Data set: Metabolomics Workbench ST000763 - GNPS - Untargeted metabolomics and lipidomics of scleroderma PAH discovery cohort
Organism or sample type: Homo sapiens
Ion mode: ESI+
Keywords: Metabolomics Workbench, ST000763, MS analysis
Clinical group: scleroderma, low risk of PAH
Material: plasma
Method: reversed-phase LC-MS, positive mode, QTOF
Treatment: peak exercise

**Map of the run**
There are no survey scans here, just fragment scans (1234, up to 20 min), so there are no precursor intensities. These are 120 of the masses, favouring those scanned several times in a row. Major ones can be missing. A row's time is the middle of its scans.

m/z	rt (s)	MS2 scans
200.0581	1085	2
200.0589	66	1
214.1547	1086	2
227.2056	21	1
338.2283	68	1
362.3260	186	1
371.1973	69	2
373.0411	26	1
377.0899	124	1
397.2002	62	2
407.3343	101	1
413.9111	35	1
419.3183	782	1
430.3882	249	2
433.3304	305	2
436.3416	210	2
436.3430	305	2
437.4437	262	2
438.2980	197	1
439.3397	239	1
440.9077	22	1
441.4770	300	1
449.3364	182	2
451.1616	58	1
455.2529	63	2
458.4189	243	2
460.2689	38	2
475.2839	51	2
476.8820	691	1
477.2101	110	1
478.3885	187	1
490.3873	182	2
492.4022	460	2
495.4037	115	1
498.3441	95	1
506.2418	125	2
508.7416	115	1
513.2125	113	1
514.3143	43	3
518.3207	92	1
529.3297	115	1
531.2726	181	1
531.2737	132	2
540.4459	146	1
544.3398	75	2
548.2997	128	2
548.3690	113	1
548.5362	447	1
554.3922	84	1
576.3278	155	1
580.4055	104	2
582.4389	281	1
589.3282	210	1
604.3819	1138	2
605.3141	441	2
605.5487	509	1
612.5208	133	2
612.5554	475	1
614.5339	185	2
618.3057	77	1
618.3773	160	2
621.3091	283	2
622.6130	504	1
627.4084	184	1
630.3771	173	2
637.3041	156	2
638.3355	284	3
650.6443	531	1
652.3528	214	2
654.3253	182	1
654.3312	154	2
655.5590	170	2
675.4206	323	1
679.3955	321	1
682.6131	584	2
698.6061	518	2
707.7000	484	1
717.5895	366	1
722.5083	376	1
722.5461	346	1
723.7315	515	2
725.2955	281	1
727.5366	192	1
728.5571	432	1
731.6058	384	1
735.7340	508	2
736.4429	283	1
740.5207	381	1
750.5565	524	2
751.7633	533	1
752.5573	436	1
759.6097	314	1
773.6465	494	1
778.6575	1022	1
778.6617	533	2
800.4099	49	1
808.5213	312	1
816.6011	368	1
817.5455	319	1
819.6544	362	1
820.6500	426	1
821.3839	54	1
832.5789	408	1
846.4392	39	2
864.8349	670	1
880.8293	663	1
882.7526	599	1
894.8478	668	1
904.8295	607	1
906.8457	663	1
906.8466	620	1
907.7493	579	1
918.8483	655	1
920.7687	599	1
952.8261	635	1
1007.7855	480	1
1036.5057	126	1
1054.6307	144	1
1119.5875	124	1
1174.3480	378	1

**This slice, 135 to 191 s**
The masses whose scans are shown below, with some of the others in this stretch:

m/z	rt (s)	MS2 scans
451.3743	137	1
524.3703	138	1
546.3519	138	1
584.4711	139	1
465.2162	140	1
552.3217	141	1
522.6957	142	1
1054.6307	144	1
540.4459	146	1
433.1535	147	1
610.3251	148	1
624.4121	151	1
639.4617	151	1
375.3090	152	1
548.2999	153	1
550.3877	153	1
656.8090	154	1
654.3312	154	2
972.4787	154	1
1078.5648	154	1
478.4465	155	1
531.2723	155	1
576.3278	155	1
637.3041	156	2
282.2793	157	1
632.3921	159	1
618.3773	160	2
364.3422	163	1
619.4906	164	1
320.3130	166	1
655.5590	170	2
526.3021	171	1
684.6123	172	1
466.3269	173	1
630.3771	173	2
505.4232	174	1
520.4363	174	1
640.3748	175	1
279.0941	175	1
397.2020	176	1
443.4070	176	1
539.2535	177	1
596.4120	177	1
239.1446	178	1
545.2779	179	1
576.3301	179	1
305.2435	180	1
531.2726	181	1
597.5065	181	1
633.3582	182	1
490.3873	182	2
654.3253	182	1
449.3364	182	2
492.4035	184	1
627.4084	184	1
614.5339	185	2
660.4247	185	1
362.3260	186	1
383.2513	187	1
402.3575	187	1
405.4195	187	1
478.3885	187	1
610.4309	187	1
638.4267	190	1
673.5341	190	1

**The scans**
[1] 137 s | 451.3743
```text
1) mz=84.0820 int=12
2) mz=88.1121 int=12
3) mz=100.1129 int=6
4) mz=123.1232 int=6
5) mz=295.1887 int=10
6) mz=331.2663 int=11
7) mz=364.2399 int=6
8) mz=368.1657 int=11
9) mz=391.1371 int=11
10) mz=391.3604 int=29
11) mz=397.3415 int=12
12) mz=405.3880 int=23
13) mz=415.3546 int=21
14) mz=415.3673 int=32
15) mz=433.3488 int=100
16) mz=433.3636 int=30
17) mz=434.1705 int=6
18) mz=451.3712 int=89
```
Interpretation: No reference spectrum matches. No formula scored well. Precursor loses H2O to 433.3636, 2 H2O to 415.3546. Low-mass fragments fit 100.1129 C6H14N+, 88.1121 C5H14N+.

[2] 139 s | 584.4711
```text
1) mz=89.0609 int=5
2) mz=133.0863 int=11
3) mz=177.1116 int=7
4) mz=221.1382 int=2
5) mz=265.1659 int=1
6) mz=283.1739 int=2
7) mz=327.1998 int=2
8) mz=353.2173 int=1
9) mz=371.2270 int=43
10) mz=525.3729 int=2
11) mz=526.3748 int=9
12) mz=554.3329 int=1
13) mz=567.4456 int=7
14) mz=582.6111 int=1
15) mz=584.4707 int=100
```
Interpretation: Tentatively CCCCCCCCCCCCCCOCCOCCOCCOCCOCCOCCOCCOCCO or a related isomer (C30H62O9, [M+NH4]+). Estimated probability 0.51. Likely class: Organooxygen compounds.
Peak formulas, by exact mass:
89.0609 C4H9O2+
133.0863 C6H13O3+
177.1116 C8H17O4+
221.1382 C10H21O5+
283.1739 C12H27O7+
327.1998 C14H31O8+
371.2270 C16H35O9+
567.4456 C30H63O9+
584.4707 C30H66NO9+ (precursor)
Possible structures for C30H62O9 [M+NH4]+ (probability):
CCCCCCCCCCCCCCOCCOCCOCCOCCOCCOCCOCCOCCO 39%
CCCCCCCCCCCCC(C)OCCOCCOCCOCCOCCOCCOCCOCCO (in silico) 5%
something else 56%

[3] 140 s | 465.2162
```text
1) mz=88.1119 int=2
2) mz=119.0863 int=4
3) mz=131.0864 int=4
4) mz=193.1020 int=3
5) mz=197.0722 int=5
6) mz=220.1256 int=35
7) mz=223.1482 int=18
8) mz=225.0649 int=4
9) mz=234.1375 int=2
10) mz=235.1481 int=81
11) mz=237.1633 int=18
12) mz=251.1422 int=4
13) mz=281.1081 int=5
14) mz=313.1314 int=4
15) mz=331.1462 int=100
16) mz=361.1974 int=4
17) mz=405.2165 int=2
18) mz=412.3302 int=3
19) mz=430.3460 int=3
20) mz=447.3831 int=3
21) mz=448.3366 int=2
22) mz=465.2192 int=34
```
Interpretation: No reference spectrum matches. Formula candidates: C30H29N2O3+ 0.13.

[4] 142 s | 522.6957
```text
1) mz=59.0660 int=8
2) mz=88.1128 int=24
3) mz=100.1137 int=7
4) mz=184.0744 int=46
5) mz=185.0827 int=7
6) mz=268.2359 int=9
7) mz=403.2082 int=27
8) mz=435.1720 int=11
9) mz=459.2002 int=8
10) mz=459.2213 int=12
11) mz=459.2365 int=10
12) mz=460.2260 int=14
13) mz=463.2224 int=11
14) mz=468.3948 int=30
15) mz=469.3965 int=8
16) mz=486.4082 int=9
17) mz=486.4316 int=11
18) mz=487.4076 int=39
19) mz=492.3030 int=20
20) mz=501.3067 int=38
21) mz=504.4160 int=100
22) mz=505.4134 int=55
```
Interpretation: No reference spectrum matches. No formula scored well. Low-mass fragments fit 88.1128 C5H14N+.

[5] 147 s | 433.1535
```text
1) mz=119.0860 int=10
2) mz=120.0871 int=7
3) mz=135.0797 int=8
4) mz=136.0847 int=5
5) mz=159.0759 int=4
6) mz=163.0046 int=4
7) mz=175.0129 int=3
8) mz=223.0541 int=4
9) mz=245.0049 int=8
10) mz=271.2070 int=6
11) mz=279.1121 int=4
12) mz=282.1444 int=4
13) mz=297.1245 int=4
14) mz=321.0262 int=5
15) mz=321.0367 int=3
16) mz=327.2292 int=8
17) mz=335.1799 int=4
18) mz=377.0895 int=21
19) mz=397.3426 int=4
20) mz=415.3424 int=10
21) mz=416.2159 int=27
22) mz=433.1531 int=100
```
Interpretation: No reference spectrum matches. No formula scored well. Precursor loses H3PO4 to 335.1799. Low-mass fragments fit 159.0759 C6H11N2O3+, 119.0860 C9H11+.

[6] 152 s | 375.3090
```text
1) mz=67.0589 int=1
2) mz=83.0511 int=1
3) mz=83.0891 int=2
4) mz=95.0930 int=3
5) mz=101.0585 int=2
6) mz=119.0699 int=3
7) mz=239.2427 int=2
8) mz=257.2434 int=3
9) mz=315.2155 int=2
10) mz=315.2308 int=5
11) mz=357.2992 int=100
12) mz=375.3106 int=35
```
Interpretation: Ion C21H43O5+, likely [M+H]+ of C21H42O5; structure open. A better scan would help confirm this. Estimated probability 0.88.
Peak formulas, by exact mass:
357.2992 C21H41O4+
375.3106 C21H43O5+ (precursor)

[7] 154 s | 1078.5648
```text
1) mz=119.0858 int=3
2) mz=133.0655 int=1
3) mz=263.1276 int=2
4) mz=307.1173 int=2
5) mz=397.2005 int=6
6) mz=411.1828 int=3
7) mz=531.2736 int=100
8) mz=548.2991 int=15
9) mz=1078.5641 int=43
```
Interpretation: Best ion formula, uncertain: C66H80NO12+. Another ion of the same compound would help confirm this. Much of the strong signal is not assigned to this ion.

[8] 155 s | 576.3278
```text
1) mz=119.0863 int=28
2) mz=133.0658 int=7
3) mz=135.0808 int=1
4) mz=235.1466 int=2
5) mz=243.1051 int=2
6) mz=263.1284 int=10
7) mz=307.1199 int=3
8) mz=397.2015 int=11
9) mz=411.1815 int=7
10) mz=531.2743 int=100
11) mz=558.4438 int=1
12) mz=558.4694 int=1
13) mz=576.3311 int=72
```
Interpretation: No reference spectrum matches. No formula scored well. Precursor loses C2H7N to 531.2743. Low-mass fragments fit 119.0863 C9H11+.

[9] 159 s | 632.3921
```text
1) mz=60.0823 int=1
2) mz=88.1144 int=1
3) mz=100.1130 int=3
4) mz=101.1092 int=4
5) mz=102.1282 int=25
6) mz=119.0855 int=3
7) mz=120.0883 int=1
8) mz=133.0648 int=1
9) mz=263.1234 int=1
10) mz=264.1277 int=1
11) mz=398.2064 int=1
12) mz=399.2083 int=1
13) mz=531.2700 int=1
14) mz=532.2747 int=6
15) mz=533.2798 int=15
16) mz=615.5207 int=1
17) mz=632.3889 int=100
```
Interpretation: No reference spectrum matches. No formula scored well. Low-mass fragments fit 119.0855 C9H11+, 102.1282 C6H16N+, 100.1130 C6H14N+.

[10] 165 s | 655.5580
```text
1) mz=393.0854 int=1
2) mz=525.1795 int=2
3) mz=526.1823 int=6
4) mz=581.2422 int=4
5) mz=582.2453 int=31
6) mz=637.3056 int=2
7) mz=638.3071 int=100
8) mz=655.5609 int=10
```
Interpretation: Best ion formula, uncertain: C38H75N2O6+. Another ion of the same compound would help confirm this. Much of the strong signal is not assigned to this ion.

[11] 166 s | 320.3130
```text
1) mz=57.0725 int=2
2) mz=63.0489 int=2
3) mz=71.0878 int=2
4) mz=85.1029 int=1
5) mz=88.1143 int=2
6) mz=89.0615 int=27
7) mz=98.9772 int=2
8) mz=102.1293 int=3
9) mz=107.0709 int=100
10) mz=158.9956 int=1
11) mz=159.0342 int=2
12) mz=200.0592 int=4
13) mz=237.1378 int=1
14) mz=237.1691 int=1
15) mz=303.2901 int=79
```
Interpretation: Best ion formula, uncertain: C18H42NO3+. A better scan would help confirm this. Estimated probability 0.67.
Peak formulas, by exact mass:
107.0709 C4H11O3+
303.2901 C18H39O3+
Possible structures for C18H38O3 [M+NH4]+ (probability):
2-(2-tetradecoxyethoxy)ethanol, CCCCCCCCCCCCCCOCCOCCO 34%
something else 66%

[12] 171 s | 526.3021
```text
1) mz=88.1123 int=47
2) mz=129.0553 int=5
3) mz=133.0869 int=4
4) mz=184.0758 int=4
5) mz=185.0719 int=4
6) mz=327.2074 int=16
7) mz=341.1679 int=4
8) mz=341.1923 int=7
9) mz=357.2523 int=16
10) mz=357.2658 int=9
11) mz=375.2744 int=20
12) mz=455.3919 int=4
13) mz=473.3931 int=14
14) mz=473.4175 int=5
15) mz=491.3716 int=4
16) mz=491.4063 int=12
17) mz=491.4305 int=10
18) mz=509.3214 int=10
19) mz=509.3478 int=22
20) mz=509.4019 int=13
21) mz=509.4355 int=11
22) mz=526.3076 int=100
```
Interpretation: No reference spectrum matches. No formula scored well. Low-mass fragments fit 133.0869 C6H13O3+, 129.0553 C6H9O3+, 88.1123 C5H14N+.

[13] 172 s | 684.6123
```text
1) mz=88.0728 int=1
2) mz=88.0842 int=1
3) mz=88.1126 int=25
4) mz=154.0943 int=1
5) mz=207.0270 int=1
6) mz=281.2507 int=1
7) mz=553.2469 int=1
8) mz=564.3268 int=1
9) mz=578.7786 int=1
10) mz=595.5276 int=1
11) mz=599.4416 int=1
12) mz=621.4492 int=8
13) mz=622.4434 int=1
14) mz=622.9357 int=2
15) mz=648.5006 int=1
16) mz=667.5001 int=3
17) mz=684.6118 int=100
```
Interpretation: Best ion formula, uncertain: C41H82NO6+. A better scan would help confirm this. Estimated probability 0.75.
Peak formulas, by exact mass:
88.1126 C5H14N+
684.6118 C41H82NO6+ (precursor)

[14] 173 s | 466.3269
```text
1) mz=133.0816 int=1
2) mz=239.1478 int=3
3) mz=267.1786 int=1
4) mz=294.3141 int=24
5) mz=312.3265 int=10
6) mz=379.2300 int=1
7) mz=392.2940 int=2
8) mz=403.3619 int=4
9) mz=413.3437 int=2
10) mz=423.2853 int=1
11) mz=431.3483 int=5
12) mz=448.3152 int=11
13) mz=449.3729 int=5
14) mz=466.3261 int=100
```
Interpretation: Probably LPE O-18:1, C23H48NO6P, as [M+H]+. Estimated probability 0.89.
Peak formulas, by exact mass:
294.3141 C20H40N+
312.3265 C20H42NO+
392.2940 C20H43NO4P+
423.2853 C21H44O6P+
466.3261 C23H49NO6P+ (precursor)

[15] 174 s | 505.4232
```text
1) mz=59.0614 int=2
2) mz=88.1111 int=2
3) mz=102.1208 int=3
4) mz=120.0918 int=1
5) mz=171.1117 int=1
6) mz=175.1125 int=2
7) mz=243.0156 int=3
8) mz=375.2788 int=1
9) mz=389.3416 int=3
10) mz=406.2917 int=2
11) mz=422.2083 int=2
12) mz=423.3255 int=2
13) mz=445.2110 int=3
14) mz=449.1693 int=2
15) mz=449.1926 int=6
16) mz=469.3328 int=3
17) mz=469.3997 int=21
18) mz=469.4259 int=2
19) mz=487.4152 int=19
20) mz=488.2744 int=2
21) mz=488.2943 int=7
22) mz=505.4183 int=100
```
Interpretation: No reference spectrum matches. No formula scored well. Precursor loses H2O to 487.4152. Low-mass fragments fit 59.0614 C2H7N2+.

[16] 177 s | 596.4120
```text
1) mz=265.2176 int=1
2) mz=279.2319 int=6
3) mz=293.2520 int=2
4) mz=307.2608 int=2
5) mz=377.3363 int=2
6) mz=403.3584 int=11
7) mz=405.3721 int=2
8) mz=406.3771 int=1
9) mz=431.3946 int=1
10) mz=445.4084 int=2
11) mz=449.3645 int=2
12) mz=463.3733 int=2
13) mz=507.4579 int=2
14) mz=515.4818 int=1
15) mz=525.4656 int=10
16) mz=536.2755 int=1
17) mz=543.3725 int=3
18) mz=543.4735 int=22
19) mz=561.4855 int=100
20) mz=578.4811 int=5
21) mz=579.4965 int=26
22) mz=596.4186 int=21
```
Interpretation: Best ion formula, uncertain: C33H58NO8+. Much of the strong signal is not assigned to this ion.

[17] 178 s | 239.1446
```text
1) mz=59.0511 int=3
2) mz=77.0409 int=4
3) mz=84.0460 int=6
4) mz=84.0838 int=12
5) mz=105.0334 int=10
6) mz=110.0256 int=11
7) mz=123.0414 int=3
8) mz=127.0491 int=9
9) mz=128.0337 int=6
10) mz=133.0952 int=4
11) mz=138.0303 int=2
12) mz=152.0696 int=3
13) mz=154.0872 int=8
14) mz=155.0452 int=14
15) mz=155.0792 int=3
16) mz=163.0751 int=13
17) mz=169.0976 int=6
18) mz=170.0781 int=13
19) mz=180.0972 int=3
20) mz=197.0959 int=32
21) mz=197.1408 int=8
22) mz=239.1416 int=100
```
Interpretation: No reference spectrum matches. No formula scored well.

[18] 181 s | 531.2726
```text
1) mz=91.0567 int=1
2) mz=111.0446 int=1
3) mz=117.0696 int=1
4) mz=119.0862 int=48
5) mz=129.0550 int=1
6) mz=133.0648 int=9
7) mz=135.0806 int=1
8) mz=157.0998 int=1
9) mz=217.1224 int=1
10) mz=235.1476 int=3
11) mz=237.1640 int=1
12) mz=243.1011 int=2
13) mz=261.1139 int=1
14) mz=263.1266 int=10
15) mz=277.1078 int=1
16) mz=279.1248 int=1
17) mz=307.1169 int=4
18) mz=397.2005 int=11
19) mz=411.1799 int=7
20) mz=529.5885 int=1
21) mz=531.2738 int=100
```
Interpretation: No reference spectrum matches. Formula candidates: C33H39O6+ 0.29; C26H44O9P+ 0.12. Low-mass fragments fit 119.0862 C9H11+.

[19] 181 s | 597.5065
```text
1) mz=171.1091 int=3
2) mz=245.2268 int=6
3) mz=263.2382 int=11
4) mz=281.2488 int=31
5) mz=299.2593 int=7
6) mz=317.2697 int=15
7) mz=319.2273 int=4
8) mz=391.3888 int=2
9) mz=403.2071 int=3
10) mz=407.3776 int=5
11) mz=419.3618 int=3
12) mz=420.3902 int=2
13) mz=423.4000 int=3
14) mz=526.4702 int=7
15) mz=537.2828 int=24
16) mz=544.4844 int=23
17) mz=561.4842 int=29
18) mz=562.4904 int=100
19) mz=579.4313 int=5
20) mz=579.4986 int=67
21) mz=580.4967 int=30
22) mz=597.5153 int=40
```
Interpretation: Best ion formula, uncertain: C36H69O6+.

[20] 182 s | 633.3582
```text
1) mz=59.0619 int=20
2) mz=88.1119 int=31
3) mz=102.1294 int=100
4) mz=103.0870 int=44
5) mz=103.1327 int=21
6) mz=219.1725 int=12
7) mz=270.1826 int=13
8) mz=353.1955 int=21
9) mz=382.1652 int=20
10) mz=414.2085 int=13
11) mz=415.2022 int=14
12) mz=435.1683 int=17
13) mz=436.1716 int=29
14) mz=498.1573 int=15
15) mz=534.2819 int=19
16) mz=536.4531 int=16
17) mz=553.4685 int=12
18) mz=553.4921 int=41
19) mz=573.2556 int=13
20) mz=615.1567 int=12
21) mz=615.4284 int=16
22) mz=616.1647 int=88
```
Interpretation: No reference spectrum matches. No formula scored well. Low-mass fragments fit 103.0870 C4H11N2O+, 88.1119 C5H14N+.

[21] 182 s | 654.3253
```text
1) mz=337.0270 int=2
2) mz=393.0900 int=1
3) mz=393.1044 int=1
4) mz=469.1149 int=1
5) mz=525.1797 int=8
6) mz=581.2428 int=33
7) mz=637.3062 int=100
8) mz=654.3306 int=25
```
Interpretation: Ion C33H54NO8P2+, likely [M+NH4]+ of C33H50O8P2; structure open. Estimated probability 0.75.
Peak formulas, by exact mass:
525.1797 C25H35O8P2+
581.2428 C29H43O8P2+
637.3062 C33H51O8P2+
654.3306 C33H54NO8P2+ (precursor)
Possible structures for C33H50O8P2 [M+NH4]+ (probability):
CC(C)(C)c1ccc(OP2(=O)OCC3(CO2)COP(=O)(Oc2ccc(C(C)(C)C)cc2C(C)(C)C)OC3)c(C(C)(C)C)c1 38%
something else 62%

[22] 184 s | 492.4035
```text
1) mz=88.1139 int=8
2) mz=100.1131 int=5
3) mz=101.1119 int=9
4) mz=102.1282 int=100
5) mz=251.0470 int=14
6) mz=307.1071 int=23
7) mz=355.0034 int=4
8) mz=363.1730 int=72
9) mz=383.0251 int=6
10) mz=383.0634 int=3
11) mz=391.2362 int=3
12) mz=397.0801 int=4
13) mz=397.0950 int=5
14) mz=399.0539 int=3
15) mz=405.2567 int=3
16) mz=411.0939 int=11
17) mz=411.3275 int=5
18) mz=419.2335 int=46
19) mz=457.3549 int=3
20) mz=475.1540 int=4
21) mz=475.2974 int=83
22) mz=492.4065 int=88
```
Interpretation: Best ion formula, uncertain: C30H54NO4+. This spectrum alone may not be enough to confirm it.

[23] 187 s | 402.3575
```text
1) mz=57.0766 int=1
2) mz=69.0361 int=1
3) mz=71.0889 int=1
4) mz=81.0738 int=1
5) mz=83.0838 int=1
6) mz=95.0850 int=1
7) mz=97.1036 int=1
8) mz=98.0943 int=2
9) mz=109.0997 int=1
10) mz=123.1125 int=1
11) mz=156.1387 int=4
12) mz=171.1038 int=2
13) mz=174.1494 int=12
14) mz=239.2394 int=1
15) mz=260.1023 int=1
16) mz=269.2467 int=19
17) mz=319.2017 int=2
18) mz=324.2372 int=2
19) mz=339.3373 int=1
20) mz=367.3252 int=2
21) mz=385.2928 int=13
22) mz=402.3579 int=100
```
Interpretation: Best ion formula, uncertain: C23H48NO4+. A better scan would help confirm this. Estimated probability 0.79.
Peak formulas, by exact mass:
156.1387 C9H18NO+
174.1494 C9H20NO2+
269.2467 C17H33O2+
402.3579 C23H48NO4+ (precursor)

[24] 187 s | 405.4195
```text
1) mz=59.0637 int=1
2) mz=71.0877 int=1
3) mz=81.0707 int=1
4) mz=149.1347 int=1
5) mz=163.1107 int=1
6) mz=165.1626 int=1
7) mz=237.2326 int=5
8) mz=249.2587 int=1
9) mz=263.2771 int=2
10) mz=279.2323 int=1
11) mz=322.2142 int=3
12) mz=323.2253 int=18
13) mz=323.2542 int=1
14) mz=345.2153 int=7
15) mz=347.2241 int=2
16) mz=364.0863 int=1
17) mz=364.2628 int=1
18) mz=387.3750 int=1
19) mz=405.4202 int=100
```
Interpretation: Best ion formula, uncertain: C27H53N2+. Another ion of the same compound would help confirm this.

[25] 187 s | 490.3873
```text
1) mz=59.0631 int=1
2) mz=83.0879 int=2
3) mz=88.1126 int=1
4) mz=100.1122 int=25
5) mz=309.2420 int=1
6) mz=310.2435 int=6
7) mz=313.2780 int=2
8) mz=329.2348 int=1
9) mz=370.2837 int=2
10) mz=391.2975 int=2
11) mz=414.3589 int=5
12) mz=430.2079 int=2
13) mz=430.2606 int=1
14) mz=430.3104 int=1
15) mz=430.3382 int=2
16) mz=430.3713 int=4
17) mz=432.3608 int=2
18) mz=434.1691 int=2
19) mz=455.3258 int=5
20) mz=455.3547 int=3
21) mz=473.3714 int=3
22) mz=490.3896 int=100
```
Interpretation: Ion C30H52NO4+, likely [M+H]+ of C30H51NO4; structure open. Estimated probability 0.83. Likely class: Steroids and steroid derivatives. A better scan would help confirm this.
Peak formulas, by exact mass:
100.1122 C6H14N+
309.2420 C19H33O3+
391.2975 C28H39O+
414.3589 C24H48NO4+
455.3547 C30H47O3+
490.3896 C30H52NO4+ (precursor)

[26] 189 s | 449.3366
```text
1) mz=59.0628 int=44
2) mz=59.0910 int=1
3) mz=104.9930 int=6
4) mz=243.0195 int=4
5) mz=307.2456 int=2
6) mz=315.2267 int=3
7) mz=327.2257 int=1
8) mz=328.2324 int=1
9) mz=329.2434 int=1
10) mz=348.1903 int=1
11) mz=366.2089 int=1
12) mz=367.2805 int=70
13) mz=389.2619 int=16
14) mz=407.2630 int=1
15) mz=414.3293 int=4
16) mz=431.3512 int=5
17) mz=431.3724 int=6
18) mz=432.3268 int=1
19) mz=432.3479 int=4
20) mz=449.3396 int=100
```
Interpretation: Best ion formula, uncertain: C26H45N2O4+. Another ion of the same compound would help confirm this.

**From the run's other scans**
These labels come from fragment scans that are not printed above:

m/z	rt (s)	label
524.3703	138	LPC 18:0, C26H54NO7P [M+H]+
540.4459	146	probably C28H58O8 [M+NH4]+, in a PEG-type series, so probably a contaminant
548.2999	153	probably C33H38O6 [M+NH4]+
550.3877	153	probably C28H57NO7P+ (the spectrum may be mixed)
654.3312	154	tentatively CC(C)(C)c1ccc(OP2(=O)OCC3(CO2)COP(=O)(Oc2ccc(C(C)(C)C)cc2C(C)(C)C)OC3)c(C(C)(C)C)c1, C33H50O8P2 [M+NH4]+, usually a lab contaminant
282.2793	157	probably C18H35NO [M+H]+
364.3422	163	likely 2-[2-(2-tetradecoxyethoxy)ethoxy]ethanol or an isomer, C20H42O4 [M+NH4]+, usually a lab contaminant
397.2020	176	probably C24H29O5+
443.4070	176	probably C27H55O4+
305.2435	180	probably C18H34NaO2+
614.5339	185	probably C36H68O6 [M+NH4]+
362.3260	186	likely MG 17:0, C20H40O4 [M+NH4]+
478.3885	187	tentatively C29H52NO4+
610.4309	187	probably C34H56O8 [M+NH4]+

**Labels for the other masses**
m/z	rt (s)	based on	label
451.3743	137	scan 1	unknown
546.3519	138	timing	probably [M+Na]+ of the molecule that gives 524.3703 (LPC 18:0)
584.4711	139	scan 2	tentatively CCCCCCCCCCCCCCOCCOCCOCCOCCOCCOCCOCCOCCO or an isomer, C30H62O9 [M+NH4]+, usually a lab contaminant
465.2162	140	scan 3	unknown
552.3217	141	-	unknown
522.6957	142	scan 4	unknown
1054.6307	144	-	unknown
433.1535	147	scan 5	unknown
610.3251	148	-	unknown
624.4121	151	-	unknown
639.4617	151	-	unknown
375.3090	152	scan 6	probably C21H42O5 [M+H]+
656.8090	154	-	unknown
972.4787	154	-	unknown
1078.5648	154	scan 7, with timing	probably [2M+NH4]+ of the molecule that gives 548.2999 (C33H38O6)
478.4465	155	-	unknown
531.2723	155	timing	probably [M+H]+ of the molecule that gives 548.2999 (C33H38O6)
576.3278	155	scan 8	unknown
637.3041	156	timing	probably [M+H]+ of the molecule that gives 654.3312 (C33H50O8P2), usually a lab contaminant
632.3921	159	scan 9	unknown
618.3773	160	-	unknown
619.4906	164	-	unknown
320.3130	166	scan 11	tentatively C18H42NO3+
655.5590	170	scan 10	tentatively C38H75N2O6+ (the spectrum may be mixed)
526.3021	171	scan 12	unknown
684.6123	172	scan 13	tentatively C41H82NO6+
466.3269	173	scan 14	likely LPE O-18:1, C23H48NO6P [M+H]+
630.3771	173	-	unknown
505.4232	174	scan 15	unknown
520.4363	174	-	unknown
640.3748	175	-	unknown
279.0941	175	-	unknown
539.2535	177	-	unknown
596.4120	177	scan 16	tentatively C33H58NO8+ (the spectrum may be mixed)
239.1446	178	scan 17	unknown
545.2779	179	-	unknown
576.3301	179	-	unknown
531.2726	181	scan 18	unknown
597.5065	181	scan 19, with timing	probably [M+H]+ of the molecule that gives 614.5339 (C36H68O6)
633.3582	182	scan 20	unknown
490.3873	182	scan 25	probably C30H51NO4 [M+H]+
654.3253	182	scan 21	probably C33H50O8P2 [M+NH4]+
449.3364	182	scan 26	tentatively C26H45N2O4+
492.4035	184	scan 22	tentatively C30H54NO4+
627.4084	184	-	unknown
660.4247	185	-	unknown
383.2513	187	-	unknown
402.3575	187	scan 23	tentatively C23H48NO4+
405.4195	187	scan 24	tentatively C27H53N2+
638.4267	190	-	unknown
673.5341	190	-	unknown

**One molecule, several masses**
- At 138 s, 2 masses probably come from one molecule, LPC 18:0 (C26H54NO7P): 524.3703 [M+H]+ and 546.3519 [M+Na]+.
- At 153 s, 3 masses probably come from one molecule, C33H38O6: 548.2999 [M+NH4]+, 531.2723 [M+H]+ and 1078.5648 [2M+NH4]+.
- At 154 s, 2 masses probably come from one molecule, tentatively CC(C)(C)c1ccc(OP2(=O)OCC3(CO2)COP(=O)(Oc2ccc(C(C)(C)C)cc2C(C)(C)C)OC3)c(C(C)(C)C)c1 (C33H50O8P2), usually a lab contaminant: 654.3312 [M+NH4]+ and 637.3041 [M+H]+.
- At 185 s, 2 masses probably come from one molecule, C36H68O6: 614.5339 [M+NH4]+ and 597.5065 [M+H]+.